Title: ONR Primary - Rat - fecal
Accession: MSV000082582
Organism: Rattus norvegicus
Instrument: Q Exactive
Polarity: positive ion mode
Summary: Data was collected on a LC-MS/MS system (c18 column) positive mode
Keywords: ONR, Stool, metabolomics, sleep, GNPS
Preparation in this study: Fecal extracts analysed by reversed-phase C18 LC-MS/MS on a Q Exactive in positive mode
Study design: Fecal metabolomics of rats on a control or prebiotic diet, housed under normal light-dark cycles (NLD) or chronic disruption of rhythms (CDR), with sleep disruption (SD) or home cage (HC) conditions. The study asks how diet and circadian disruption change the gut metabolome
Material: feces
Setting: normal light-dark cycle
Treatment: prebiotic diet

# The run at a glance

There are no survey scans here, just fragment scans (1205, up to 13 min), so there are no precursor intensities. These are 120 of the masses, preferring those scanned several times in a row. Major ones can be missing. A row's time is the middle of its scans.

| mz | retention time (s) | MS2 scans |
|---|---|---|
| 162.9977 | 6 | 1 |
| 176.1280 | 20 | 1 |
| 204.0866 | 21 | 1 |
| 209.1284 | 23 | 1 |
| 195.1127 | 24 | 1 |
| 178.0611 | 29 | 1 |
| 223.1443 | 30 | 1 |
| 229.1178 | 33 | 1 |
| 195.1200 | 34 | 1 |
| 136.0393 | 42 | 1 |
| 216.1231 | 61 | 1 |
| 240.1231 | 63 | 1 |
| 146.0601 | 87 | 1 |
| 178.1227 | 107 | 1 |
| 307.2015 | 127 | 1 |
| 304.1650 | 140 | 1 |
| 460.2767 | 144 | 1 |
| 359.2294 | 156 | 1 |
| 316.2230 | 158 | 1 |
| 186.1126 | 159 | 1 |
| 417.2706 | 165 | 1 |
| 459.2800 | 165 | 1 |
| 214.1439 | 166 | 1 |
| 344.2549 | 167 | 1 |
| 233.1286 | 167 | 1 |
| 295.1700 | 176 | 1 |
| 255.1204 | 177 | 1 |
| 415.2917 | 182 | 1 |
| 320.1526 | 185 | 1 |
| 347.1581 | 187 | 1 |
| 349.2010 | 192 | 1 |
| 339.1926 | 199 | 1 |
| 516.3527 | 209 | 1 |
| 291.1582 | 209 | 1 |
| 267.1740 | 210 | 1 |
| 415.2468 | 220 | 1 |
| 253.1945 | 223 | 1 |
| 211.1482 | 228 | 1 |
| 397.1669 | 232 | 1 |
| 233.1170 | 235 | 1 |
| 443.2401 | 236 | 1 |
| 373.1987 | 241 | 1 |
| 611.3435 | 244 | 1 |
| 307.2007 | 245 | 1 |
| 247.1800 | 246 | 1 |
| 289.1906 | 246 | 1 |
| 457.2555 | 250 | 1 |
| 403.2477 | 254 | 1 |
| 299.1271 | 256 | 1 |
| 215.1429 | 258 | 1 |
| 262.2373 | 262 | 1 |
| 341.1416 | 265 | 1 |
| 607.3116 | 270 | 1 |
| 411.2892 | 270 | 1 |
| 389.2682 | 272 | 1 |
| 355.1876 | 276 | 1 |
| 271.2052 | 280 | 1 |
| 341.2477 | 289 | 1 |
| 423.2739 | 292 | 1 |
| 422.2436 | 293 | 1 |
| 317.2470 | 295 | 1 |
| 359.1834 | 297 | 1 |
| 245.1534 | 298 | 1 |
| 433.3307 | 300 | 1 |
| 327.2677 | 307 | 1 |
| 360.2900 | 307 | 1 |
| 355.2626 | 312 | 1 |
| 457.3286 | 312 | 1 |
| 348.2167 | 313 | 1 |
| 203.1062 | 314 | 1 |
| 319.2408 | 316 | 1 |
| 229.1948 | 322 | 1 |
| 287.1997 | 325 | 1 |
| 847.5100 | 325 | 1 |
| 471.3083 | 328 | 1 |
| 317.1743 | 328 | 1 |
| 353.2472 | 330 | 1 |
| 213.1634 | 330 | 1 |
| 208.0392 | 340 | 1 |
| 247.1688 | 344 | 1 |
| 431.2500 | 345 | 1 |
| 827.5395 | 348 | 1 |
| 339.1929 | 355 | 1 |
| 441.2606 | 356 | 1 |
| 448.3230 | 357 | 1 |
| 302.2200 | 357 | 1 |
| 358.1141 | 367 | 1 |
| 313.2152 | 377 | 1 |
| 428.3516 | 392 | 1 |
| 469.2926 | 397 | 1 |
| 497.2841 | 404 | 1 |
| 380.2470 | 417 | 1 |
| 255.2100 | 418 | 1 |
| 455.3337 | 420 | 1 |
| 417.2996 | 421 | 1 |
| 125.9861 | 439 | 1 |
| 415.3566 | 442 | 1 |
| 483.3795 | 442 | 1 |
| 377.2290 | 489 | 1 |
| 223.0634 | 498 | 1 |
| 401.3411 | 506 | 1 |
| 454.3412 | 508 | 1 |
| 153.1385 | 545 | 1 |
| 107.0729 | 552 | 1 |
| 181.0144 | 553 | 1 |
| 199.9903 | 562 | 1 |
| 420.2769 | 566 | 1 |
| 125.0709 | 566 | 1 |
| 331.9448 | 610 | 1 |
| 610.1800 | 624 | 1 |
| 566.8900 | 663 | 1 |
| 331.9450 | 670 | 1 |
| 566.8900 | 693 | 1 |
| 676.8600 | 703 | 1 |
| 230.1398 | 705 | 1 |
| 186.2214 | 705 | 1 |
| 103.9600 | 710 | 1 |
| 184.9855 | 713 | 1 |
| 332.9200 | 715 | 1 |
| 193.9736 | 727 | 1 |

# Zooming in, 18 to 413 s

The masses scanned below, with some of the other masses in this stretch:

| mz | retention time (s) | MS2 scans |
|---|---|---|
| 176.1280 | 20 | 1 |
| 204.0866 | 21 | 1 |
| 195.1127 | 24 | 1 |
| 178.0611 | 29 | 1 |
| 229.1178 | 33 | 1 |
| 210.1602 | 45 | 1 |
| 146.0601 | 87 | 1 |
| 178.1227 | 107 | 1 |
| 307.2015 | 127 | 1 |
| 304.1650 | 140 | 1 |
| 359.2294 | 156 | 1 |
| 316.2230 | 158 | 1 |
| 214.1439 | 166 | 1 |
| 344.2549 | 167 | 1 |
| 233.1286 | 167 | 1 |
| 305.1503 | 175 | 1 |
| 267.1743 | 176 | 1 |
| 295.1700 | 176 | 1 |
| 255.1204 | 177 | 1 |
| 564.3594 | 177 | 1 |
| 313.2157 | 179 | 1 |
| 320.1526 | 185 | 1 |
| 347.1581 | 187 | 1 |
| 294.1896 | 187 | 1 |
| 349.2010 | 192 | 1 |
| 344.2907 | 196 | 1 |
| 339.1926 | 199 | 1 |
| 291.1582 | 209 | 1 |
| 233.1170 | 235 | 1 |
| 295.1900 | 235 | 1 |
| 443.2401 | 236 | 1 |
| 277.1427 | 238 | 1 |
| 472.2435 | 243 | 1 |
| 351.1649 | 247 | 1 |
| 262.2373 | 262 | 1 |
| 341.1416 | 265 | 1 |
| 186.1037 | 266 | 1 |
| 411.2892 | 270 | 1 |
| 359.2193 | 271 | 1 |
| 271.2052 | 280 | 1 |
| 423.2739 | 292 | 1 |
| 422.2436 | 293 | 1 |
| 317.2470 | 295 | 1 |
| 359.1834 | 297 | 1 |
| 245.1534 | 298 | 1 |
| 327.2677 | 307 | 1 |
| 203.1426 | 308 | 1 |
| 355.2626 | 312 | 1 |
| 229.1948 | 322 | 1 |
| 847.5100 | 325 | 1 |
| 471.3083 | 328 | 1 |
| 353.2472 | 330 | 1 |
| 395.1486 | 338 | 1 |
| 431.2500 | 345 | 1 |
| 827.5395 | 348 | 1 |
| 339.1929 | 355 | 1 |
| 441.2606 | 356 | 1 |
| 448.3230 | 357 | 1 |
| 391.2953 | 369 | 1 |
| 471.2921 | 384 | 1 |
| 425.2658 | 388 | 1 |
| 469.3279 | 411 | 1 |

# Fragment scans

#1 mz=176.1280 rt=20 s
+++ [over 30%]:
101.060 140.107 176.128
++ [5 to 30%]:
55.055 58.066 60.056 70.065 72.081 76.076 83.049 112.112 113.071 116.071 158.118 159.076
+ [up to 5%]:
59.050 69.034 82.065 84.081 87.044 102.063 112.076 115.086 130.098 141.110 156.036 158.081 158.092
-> C8H18NO3+; most likely C8H17NO3 as [M+H]+. No structure assigned.
Annotated peaks:
- 55.055: C4H7+
- 58.066: C3H8N+
- 59.050: C3H7O+
- 70.065: C4H8N+
- 72.081: C4H10N+
- 76.076: C3H10NO+
- 82.065: C5H8N+
- 83.049: C5H7O+
- 84.081: C5H10N+ loss of C3H8O3
- 101.060: C5H9O2+ loss of C3H9NO
- 112.076: C6H10NO+
- 112.112: C7H14N+ loss of CH2O2 + H2O
- 116.071: C5H10NO2+ loss of C3H8O
- 140.107: C8H14NO+ loss of 2 H2O
- 158.118: C8H16NO2+ loss of H2O
- 176.128: C8H18NO3+ (precursor)
Ranked candidates for C8H17NO3 [M+H]+:
- 33% 5-(2-hydroxypropylamino)pentanoic acid, CC(O)CNCCCCC(=O)O
- 6% 5-(1-hydroxypropan-2-ylamino)pentanoic acid, CC(CO)NCCCCC(=O)O
- 61% other

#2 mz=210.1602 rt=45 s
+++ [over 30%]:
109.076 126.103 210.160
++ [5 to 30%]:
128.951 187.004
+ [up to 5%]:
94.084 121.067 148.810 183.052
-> C11H20N3O+; most likely C11H19N3O as [M+H]+. No structure assigned. Likely class: Fatty Acyls.
Annotated peaks:
- 109.076: C6H9N2+
- 126.103: C6H12N3+ loss of C5H8O
- 210.160: C11H20N3O+ (precursor)

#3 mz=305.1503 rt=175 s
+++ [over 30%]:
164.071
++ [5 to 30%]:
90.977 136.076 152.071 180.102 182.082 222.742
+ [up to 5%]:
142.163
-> The ion is C16H21N2O4+. Likely class: Pyridines and derivatives.
Annotated peaks:
- 136.076: C8H10NO+
- 152.071: C8H10NO2+
- 164.071: C9H10NO2+
- 180.102: C10H14NO2+
- 182.082: C9H12NO3+

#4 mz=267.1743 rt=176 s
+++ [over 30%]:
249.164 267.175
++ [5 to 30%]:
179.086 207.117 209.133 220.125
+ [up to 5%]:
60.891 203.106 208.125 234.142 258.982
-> The ion is C19H23O+.
Annotated peaks:
- 179.086: C14H11+ loss of C5H12O
- 207.117: C16H15+ loss of C3H8O
- 209.133: C16H17+ loss of C3H6O
- 220.125: C17H16+•
- 249.164: C19H21+ loss of H2O
- 267.175: C19H23O+ (precursor)

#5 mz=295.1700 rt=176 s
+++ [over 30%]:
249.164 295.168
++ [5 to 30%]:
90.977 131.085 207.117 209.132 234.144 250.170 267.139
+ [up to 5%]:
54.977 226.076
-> The ion is C20H23O2+.
Annotated peaks:
- 131.085: C10H11+
- 207.117: C16H15+ loss of C4H8O2
- 209.132: C16H17+ loss of C4H6O2
- 249.164: C19H21+ loss of CH2O2
- 267.139: C18H19O2+ loss of C2H4
- 295.168: C20H23O2+ (precursor)

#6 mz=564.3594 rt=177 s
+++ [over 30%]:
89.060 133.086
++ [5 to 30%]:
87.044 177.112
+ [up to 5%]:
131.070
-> [M+NH4]+, C24H50O13, OCCOCCOCCOCCOCCOCCOCCOCCOCCOCCOCCOCCO, dodecaethylene glycol [level 2].
Annotated peaks:
- 87.044: C4H7O2+
- 89.060: C4H9O2+ (*CCOCCO)
- 131.070: C6H11O3+
- 133.086: C6H13O3+ (*CCOCCOCCO)
- 177.112: C8H17O4+ (*CCOCCOCCOCCO)

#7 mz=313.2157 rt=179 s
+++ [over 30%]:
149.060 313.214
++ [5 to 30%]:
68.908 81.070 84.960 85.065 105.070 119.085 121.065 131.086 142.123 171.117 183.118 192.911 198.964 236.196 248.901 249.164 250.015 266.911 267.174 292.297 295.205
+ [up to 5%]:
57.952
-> The ion is C21H29O2+.
Annotated peaks:
- 81.070: C6H9+
- 85.065: C5H9O+
- 105.070: C8H9+
- 119.085: C9H11+
- 121.065: C8H9O+
- 131.086: C10H11+
- 149.060: C9H9O2+
- 171.117: C13H15+
- 183.118: C14H15+
- 249.164: C19H21+
- 267.174: C19H23O+ loss of C2H6O
- 295.205: C21H27O+ loss of H2O
- 313.214: C21H29O2+ (precursor)
Ranked candidates:
- 6% CC(=O)OC1CCC2C3CCc4cc(C)ccc4C3CCC12C as [M+H]+
- 5% CC(=O)OC1CCC2C3CCc4c(C)cccc4C3CCC12C as [M+H]+
- 4% Bezisterim, C#CC1(O)CCC2C3C(O)C=C4CC(O)CCC4(C)C3CCC21C as [M+H-H2O]+
- 85% other

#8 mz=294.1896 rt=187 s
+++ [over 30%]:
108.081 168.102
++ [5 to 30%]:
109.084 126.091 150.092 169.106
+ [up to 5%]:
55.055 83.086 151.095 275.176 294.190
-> Tentative composition C16H25N2O3+. The selected precursor is its M+1 isotope peak.

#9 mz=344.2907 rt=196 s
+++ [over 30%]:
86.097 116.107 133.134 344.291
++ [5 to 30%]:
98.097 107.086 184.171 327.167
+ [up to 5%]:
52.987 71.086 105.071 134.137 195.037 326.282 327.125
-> C18H38N3O3+; most likely C18H37N3O3 as [M+H]+. No structure assigned. Likely class: Carboxylic acids and derivatives.
Annotated peaks:
- 86.097: C5H12N+
- 98.097: C6H12N+
- 105.071: C8H9+
- 107.086: C8H11+
- 116.107: C6H14NO+
- 133.134: C6H17N2O+
- 184.171: C11H22NO+
- 344.291: C18H38N3O3+ (precursor)

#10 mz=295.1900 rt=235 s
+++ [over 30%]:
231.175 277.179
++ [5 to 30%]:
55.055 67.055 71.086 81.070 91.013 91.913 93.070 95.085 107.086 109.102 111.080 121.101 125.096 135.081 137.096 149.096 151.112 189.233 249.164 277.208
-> The ion is C17H27O4+.
Annotated peaks:
- 55.055: C4H7+
- 67.055: C5H7+
- 71.086: C5H11+
- 81.070: C6H9+
- 93.070: C7H9+
- 95.085: C7H11+
- 107.086: C8H11+
- 109.102: C8H13+
- 111.080: C7H11O+
- 121.101: C9H13+
- 125.096: C8H13O+
- 135.081: C9H11O+
- 137.096: C9H13O+
- 149.096: C10H13O+
- 151.112: C10H15O+
- 231.175: C16H23O+ loss of CH2O2 + H2O
- 277.179: C17H25O3+ loss of H2O

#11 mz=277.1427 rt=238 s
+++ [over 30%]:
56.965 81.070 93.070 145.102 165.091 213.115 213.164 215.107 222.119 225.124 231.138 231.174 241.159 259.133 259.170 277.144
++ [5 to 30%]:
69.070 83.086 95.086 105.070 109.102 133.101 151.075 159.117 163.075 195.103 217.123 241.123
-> The ion is C16H21O4+. This scan alone may not settle the call.
Annotated peaks:
- 69.070: C5H9+
- 81.070: C6H9+
- 83.086: C6H11+
- 93.070: C7H9+
- 95.086: C7H11+
- 105.070: C8H9+
- 109.102: C8H13+
- 133.101: C10H13+
- 145.102: C11H13+
- 151.075: C9H11O2+
- 159.117: C12H15+
- 163.075: C10H11O2+
- 165.091: C10H13O2+
- 215.107: C14H15O2+ loss of C2H6O2
- 217.123: C14H17O2+ loss of C2H4O2
- 231.138: C15H19O2+ loss of CH2O2
- 241.123: C16H17O2+ loss of 2 H2O
- 259.133: C16H19O3+ loss of H2O
- 277.144: C16H21O4+ (precursor)
Ranked candidates:
- 18% Tocopheronic acid, CC1=C(C)C(=O)C(CCC(C)(O)CCC(=O)O)=C(C)C1=O as [M+H-H2O]+
- 9% CC(=CCC1=C(C)C(=O)C(C)=C(C)C1=O)CCC(=O)O as [M+H]+
- 6% CC1=C(C)C(=O)C(CCC2(C)CCC(=O)O2)=C(C)C1=O as [M+H]+
- 67% other

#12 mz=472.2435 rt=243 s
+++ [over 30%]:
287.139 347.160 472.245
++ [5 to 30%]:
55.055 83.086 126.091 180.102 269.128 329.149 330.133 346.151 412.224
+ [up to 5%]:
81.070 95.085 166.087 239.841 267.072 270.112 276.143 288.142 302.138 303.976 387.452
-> C25H34N3O6+; most likely C25H33N3O6 as [M+H]+. No structure assigned.
Annotated peaks:
- 55.055: C4H7+
- 81.070: C6H9+
- 83.086: C6H11+
- 95.085: C7H11+
- 126.091: C7H12NO+
- 166.087: C9H12NO2+
- 180.102: C10H14NO2+
- 269.128: C16H17N2O2+
- 270.112: C16H16NO3+
- 287.139: C16H19N2O3+
- 302.138: C17H20NO4+
- 329.149: C18H21N2O4+
- 330.133: C18H20NO5+
- 347.160: C18H23N2O5+
- 412.224: C23H30N3O4+ loss of C2H4O2
- 472.245: C25H34N3O6+ (precursor)

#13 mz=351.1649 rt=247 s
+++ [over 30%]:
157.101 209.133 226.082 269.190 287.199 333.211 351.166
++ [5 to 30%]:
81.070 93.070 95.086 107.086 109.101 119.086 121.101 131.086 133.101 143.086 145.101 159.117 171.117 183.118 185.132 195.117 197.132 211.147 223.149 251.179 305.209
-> By mass alone: 171.117 C13H15+, 145.101 C11H13+, 143.086 C11H11+, 133.101 C10H13+, 131.086 C10H11+, 121.101 C9H13+, 119.086 C9H11+, 109.101 C8H13+, 107.086 C8H11+, 95.086 C7H11+, 93.070 C7H9+, 81.070 C6H9+.

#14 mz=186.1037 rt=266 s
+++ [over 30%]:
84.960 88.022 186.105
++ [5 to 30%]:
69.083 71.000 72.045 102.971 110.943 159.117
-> Unknown.

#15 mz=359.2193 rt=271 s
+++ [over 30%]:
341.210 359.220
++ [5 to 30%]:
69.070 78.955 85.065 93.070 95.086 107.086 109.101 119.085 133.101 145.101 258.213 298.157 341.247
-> C20H32NaO4+; most likely C20H32O4 as [M+Na]+. No structure assigned. Likely class: Prenol lipids.
Annotated peaks:
- 69.070: C5H9+
- 85.065: C5H9O+
- 93.070: C7H9+
- 95.086: C7H11+
- 107.086: C8H11+
- 109.101: C8H13+
- 119.085: C9H11+
- 133.101: C10H13+
- 145.101: C11H13+
- 341.210: C20H30NaO3+ loss of H2O
- 359.220: C20H32NaO4+ (precursor)
Ranked candidates for C20H32O4 [M+Na]+:
- 31% PGB1, CCCCCC(O)C=CC1=C(CCCCCCC(=O)O)C(=O)CC1
- 7% CC1=CCCC(C)(O)C2OC(C1)C1C(C)=CC(O)C(C(C)(C)O)C12
- 62% other

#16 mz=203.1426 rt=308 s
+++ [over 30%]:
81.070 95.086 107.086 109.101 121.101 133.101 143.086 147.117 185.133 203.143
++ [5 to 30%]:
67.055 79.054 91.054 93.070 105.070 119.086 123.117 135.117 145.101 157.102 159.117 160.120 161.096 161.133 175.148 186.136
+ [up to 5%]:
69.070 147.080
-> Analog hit: 1-methyl-4-(6-methylhept-5-en-2-yl)-2,3-dioxabicyclo[2.2.2]oct-5-ene | CC(C)=CCCC(C)C12C=CC(C)(CC1)OO2 | [M+H-H2O]+ | delta -16.0313 | -CH4. That gives C14H19O+. The scaffold is a hypothesis.
Annotated peaks:
- 67.055: C5H7+
- 69.070: C5H9+
- 79.054: C6H7+
- 81.070: C6H9+
- 91.054: C7H7+
- 93.070: C7H9+
- 95.086: C7H11+
- 105.070: C8H9+ loss of C6H10O
- 107.086: C8H11+ loss of C6H8O
- 109.101: C8H13+ loss of C6H6O
- 119.086: C9H11+ loss of C5H8O
- 121.101: C9H13+ loss of C5H6O
- 123.117: C9H15+ loss of C5H4O
- 133.101: C10H13+ loss of C4H6O
- 135.117: C10H15+ loss of C4H4O
- 143.086: C11H11+ loss of C3H8O
- 145.101: C11H13+ loss of C3H6O
- 147.080: C10H11O+ loss of C4H8
- 147.117: C11H15+ loss of C3H4O
- 157.102: C12H13+ loss of C2H6O
- 159.117: C12H15+ loss of C2H4O
- 161.096: C11H13O+ loss of C3H6
- 161.133: C12H17+ loss of C2H2O
- 175.148: C13H19+ loss of CO
- 185.133: C14H17+ loss of H2O
- 203.143: C14H19O+ (precursor)

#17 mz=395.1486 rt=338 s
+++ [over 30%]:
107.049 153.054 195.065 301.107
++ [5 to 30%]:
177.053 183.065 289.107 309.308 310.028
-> The ion is C23H23O6+. Likely class: Diarylheptanoids.
Annotated peaks:
- 107.049: C7H7O+
- 153.054: C8H9O3+
- 183.065: C9H11O4+
- 195.065: C10H11O4+
- 289.107: C16H17O5+
- 301.107: C17H17O5+ loss of C6H6O

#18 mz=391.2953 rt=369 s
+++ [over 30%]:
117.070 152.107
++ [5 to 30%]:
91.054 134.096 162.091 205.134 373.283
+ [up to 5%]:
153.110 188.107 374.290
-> C23H39N2O3+; most likely C23H38N2O3 as [M+H]+. No structure assigned. Likely class: Carboxylic acids and derivatives.
Annotated peaks:
- 91.054: C7H7+
- 117.070: C9H9+
- 134.096: C9H12N+
- 152.107: C9H14NO+
- 162.091: C10H12NO+
- 205.134: C12H17N2O+
- 373.283: C23H37N2O2+ loss of H2O
Ranked candidates for C23H38N2O3 [M+H]+:
- 16% CCCCCCCCCCC(=O)NC(C)C(=O)NC(CO)Cc1ccccc1 (in silico)
- 84% other

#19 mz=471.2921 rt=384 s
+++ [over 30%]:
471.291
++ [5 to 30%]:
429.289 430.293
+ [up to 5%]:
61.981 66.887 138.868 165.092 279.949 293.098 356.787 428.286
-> Neutral losses: HNCO to 428.286. By mass alone: 165.092 C10H13O2+.

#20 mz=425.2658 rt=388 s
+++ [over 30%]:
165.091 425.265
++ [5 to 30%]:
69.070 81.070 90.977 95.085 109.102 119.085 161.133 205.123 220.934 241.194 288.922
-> C25H38NaO4+; most likely C25H38O4 as [M+Na]+. No structure assigned. Another ion of the same compound would help confirm this.
Annotated peaks:
- 69.070: C5H9+
- 81.070: C6H9+
- 95.085: C7H11+
- 109.102: C8H13+
- 119.085: C9H11+
- 161.133: C12H17+
- 165.091: C10H13O2+
- 205.123: C13H17O2+
- 425.265: C25H38NaO4+ (precursor)

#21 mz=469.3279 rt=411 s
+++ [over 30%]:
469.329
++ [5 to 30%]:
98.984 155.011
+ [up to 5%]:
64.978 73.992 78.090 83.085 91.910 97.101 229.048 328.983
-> The ion is C28H46NaO4+. Another ion of the same compound would help confirm this.
Annotated peaks:
- 83.085: C6H11+
- 97.101: C7H13+
- 229.048: C11H10NaO4+
- 469.329: C28H46NaO4+ (precursor)

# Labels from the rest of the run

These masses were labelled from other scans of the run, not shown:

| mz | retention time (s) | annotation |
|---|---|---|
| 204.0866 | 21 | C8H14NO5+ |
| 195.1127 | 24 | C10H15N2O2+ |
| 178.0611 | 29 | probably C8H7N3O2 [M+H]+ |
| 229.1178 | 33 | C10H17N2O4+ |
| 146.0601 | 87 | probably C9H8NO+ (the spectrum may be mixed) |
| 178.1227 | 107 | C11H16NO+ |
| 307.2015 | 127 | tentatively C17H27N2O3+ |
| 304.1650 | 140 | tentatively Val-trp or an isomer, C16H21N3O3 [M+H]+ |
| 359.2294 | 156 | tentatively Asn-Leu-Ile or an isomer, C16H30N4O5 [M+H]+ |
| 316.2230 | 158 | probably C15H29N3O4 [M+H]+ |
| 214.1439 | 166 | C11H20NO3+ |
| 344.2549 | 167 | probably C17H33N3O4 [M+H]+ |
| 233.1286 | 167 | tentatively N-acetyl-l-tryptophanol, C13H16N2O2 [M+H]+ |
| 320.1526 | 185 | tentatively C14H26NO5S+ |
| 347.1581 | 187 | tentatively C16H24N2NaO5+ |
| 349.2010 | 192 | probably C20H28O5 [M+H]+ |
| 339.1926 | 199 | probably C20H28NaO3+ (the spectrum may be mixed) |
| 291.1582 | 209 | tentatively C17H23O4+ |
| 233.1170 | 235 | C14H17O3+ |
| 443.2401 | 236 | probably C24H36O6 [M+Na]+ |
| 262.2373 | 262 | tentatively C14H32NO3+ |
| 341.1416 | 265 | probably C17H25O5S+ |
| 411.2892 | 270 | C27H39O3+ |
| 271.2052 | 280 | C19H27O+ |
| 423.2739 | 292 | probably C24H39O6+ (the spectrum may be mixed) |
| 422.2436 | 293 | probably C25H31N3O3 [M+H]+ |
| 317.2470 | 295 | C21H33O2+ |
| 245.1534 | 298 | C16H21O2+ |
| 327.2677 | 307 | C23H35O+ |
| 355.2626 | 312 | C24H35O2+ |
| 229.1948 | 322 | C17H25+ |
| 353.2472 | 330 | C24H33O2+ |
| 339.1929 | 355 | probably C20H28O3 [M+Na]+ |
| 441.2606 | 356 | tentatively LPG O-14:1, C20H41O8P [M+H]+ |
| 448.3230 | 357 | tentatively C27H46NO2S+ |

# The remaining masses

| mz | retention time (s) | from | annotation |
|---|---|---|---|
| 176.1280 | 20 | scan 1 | probably C8H17NO3 [M+H]+ |
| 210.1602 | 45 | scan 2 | probably C11H19N3O [M+H]+ |
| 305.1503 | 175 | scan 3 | C16H21N2O4+ |
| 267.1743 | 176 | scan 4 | C19H23O+ |
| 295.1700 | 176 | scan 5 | C20H23O2+ |
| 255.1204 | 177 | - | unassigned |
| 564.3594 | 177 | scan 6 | putatively dodecaethylene glycol, C24H50O13 [M+NH4]+, usually a lab contaminant |
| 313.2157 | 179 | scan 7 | C21H29O2+ |
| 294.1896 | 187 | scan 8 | perhaps an isotope peak of C16H25N2O3+ |
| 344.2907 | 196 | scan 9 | probably C18H37N3O3 [M+H]+ |
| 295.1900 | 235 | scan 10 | C17H27O4+ |
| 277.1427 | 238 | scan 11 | probably C16H21O4+ |
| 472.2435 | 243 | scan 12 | probably C25H33N3O6 [M+H]+ |
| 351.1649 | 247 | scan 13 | unassigned |
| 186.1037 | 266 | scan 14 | unassigned |
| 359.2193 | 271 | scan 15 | probably C20H32O4 [M+Na]+ |
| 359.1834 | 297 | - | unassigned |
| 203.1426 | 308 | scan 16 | C14H19O+ |
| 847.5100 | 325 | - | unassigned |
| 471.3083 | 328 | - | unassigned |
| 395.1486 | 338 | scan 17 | C23H23O6+ |
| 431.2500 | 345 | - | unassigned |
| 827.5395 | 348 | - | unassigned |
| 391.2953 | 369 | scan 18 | probably C23H38N2O3 [M+H]+ |
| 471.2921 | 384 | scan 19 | unassigned |
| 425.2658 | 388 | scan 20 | probably C25H38O4 [M+Na]+ |
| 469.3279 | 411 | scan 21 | probably C28H46NaO4+ |